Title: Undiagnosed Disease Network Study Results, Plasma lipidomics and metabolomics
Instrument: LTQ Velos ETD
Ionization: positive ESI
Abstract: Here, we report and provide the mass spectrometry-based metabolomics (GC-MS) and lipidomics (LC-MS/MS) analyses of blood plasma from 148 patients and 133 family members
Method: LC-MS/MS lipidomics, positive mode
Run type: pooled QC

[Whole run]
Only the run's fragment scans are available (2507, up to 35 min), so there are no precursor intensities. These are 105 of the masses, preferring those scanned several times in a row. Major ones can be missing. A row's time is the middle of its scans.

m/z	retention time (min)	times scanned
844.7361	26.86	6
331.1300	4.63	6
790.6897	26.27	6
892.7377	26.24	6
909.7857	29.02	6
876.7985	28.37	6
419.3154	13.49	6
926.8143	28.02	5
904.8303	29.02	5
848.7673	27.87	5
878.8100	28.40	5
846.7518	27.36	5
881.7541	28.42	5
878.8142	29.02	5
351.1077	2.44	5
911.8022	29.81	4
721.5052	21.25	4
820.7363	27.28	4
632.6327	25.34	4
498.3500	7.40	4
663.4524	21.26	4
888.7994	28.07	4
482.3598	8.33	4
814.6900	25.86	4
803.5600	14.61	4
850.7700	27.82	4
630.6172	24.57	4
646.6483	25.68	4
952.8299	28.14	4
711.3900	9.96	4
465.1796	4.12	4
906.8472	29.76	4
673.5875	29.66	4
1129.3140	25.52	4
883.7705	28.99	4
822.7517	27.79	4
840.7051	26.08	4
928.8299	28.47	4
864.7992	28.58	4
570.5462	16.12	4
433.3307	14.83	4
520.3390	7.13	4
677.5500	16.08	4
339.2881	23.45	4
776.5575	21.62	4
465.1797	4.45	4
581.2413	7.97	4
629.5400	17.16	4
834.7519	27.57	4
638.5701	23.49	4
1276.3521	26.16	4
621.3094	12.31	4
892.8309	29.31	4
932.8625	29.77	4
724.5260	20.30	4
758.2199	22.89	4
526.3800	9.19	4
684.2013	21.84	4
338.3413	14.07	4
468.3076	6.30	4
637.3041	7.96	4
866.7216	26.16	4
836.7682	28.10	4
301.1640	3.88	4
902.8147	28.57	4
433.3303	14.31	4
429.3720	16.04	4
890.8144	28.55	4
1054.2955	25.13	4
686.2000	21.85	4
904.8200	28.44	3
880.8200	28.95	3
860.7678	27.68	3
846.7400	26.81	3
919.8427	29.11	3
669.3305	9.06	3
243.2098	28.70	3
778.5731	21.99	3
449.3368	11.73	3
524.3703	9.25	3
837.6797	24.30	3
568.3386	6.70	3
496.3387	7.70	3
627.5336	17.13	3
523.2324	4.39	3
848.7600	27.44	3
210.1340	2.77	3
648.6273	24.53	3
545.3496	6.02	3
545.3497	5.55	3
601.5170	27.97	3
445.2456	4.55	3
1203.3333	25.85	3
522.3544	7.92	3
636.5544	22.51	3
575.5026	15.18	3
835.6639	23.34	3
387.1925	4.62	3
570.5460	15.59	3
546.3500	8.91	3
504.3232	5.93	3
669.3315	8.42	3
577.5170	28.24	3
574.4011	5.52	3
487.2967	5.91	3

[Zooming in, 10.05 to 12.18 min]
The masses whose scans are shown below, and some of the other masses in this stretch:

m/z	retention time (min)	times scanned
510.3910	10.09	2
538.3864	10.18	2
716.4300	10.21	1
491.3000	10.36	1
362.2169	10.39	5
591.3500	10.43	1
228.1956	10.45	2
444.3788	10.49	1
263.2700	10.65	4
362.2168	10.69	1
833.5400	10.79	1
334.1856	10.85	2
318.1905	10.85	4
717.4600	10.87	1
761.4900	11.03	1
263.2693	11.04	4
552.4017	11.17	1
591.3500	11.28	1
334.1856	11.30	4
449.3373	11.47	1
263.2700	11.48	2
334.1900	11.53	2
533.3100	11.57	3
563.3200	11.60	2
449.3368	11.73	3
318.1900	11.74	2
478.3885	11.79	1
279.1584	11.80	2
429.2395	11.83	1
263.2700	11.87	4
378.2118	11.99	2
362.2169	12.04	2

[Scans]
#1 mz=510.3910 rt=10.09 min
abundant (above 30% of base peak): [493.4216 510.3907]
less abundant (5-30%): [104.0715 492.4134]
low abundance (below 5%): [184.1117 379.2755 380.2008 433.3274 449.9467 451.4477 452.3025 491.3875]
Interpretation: Tentative composition C26H57NO6P+.

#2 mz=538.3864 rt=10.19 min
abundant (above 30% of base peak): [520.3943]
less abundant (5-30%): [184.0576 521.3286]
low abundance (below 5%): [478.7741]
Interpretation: Tentative composition C27H57NO7P+. Some main peaks are unassigned, so the spectrum may be mixed.

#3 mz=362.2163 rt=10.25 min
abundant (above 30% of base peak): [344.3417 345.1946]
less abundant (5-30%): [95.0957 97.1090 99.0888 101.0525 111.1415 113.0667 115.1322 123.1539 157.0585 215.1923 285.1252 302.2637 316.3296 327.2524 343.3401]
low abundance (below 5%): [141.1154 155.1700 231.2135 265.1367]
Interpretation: The ion is C17H32NO7+. A better scan would help confirm this.

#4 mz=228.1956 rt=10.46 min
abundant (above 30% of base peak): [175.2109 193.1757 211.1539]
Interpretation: Tentative composition C13H26NO2+. A better scan would help confirm this. Some main peaks are unassigned, so the spectrum may be mixed.

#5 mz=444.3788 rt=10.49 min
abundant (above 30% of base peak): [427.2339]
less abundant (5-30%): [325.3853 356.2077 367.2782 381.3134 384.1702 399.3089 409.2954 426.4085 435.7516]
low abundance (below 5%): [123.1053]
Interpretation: Reads as siloxane background ion. A better scan would help confirm this.

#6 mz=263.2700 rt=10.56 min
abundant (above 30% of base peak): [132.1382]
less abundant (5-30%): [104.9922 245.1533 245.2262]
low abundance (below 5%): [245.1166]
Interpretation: Tentative composition C14H35N2O2+.
Peak formulas, by exact mass: 132.1382 C7H18NO+ (C7H17NO lost)

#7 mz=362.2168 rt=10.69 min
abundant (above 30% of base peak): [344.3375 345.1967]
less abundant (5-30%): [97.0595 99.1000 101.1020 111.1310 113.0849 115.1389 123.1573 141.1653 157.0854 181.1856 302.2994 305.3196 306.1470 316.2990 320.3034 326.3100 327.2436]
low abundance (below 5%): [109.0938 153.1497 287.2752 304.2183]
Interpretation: The ion is C17H32NO7+. A better scan would help confirm this.

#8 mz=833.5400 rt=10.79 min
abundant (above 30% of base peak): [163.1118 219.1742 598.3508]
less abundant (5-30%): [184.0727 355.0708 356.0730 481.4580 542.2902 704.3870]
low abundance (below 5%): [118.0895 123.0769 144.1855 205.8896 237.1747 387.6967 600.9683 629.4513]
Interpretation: Tentative composition C48H73N4O8+.
Peak formulas, by exact mass: 704.3870 C40H54N3O8+ (C8H19N lost) | 629.4513 C37H61N2O6+ | 598.3508 C38H48NO5+ | 542.2902 C34H40NO5+ | 355.0708 C21H11N2O4+ | 219.1742 C15H23O+ | 163.1118 C11H15O+ | 123.0769 C3H11N2O3+

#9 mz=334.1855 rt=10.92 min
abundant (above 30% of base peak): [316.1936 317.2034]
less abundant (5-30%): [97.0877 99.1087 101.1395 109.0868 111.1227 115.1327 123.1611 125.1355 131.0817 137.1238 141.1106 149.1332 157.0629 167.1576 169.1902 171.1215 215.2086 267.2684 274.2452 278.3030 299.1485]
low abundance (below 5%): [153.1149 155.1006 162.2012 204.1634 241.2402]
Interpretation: Neutral losses: H2O + NH3 to 299.1485. Small ions: 131.0817 C5H11N2O2+.

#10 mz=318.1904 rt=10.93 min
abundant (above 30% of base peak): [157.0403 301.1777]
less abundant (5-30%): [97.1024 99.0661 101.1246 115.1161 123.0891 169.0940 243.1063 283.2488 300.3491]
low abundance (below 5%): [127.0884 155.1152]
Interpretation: The ion is C15H28NO6+. A better scan would help confirm this. Some main peaks are unassigned, so the spectrum may be mixed.

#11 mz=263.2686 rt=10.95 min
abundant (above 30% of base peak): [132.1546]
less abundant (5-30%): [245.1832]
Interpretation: Tentative composition C14H35N2O2+. A better scan would help confirm this. Some main peaks are unassigned, so the spectrum may be mixed.

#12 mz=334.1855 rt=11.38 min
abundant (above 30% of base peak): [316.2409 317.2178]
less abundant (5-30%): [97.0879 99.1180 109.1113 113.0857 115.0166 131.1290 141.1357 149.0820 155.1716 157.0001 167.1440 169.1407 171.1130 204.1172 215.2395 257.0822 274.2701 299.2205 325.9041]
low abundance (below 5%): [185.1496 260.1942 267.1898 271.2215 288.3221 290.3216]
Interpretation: The ion is C15H28NO7+. A better scan would help confirm this.

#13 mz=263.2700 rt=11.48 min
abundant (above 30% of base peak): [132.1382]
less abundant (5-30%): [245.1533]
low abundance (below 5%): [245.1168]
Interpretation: Tentative composition C14H35N2O2+.
Peak formulas, by exact mass: 132.1382 C7H18NO+ (C7H17NO lost)

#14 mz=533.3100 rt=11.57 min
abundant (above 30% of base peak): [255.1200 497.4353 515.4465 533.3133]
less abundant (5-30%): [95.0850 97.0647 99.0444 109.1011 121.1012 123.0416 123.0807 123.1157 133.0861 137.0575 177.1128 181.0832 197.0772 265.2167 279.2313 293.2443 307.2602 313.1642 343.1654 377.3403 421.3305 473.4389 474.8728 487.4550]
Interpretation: Tentative composition C30H45O8+. A better scan would help confirm this.

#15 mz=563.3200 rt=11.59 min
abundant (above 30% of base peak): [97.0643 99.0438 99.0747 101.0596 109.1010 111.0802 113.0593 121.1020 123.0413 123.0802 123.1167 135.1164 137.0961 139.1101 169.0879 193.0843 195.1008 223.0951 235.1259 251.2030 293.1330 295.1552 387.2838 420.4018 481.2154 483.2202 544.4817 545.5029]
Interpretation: Tentative composition C31H47O9+.

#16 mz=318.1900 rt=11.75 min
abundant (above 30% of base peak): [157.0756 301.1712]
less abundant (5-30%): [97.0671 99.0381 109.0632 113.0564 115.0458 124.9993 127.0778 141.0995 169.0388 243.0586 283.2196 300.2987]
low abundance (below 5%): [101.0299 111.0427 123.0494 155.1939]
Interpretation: The ion is C15H28NO6+. A better scan would help confirm this. Some main peaks are unassigned, so the spectrum may be mixed.

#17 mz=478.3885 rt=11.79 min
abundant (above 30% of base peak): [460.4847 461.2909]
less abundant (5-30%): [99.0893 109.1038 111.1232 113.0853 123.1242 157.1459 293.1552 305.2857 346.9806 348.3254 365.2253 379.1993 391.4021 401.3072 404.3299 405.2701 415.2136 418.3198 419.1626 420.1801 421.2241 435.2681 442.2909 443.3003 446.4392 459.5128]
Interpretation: Tentative composition C29H52NO4+. A better scan would help confirm this.

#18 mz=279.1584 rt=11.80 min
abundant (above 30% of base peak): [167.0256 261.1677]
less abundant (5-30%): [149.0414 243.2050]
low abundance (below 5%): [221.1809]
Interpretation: The ion is C16H23O4+. A better scan would help confirm this. Some main peaks are unassigned, so the spectrum may be mixed.

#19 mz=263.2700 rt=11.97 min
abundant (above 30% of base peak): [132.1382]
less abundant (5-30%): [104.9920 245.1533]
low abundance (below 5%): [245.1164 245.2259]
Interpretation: Tentative composition C14H35N2O2+.
Peak formulas, by exact mass: 132.1382 C7H18NO+ (C7H17NO lost)

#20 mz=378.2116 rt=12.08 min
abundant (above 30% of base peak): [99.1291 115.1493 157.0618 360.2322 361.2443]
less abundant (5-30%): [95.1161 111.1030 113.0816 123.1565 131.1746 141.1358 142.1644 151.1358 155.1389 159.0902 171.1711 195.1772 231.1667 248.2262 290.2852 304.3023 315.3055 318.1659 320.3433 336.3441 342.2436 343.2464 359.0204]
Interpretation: Small ions: 113.0816 C4H9N4+.

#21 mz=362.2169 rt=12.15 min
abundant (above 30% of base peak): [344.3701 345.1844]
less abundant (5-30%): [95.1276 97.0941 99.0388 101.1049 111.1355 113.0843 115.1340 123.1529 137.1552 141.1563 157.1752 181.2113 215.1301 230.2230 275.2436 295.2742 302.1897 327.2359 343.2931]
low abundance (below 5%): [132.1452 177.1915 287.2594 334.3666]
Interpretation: The ion is C17H32NO7+. A better scan would help confirm this.

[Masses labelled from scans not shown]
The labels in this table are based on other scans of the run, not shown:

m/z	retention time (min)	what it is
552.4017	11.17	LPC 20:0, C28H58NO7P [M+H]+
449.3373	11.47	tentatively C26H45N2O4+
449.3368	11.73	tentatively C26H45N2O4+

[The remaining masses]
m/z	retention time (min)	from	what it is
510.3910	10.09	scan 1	tentatively C26H57NO6P+
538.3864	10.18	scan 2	tentatively C27H57NO7P+ (the spectrum may be mixed)
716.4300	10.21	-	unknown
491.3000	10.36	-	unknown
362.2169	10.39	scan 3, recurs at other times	probably C17H32NO7+ (perhaps background, or a peak's tail)
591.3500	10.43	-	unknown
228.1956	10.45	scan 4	tentatively C13H26NO2+ (the spectrum may be mixed)
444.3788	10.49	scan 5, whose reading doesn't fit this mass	unknown
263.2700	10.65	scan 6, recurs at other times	tentatively C14H35N2O2+ (perhaps background, or a peak's tail)
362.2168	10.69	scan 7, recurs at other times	probably C17H32NO7+ (perhaps background, or a peak's tail)
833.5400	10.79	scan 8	tentatively C48H73N4O8+
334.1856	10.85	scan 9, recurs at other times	unknown (perhaps background, or a peak's tail)
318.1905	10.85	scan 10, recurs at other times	probably C15H28NO6+ (the spectrum may be mixed) (perhaps background, or a peak's tail)
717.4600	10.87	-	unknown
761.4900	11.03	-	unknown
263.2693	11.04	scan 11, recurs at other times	tentatively C14H35N2O2+ (the spectrum may be mixed) (perhaps background, or a peak's tail)
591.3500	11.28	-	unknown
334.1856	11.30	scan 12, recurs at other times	probably C15H28NO7+ (perhaps background, or a peak's tail)
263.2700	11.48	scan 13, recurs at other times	tentatively C14H35N2O2+ (perhaps background, or a peak's tail)
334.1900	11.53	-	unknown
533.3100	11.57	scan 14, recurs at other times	tentatively C30H45O8+ (perhaps background, or a peak's tail)
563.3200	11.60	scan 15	tentatively C31H47O9+
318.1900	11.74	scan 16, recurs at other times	probably C15H28NO6+ (the spectrum may be mixed) (perhaps background, or a peak's tail)
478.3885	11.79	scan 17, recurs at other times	tentatively C29H52NO4+ (perhaps background, or a peak's tail)
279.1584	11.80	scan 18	probably C16H23O4+ (the spectrum may be mixed)
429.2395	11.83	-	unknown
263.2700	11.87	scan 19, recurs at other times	tentatively C14H35N2O2+ (perhaps background, or a peak's tail)
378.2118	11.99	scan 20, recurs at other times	unknown (perhaps background, or a peak's tail)
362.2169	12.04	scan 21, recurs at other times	probably C17H32NO7+ (perhaps background, or a peak's tail)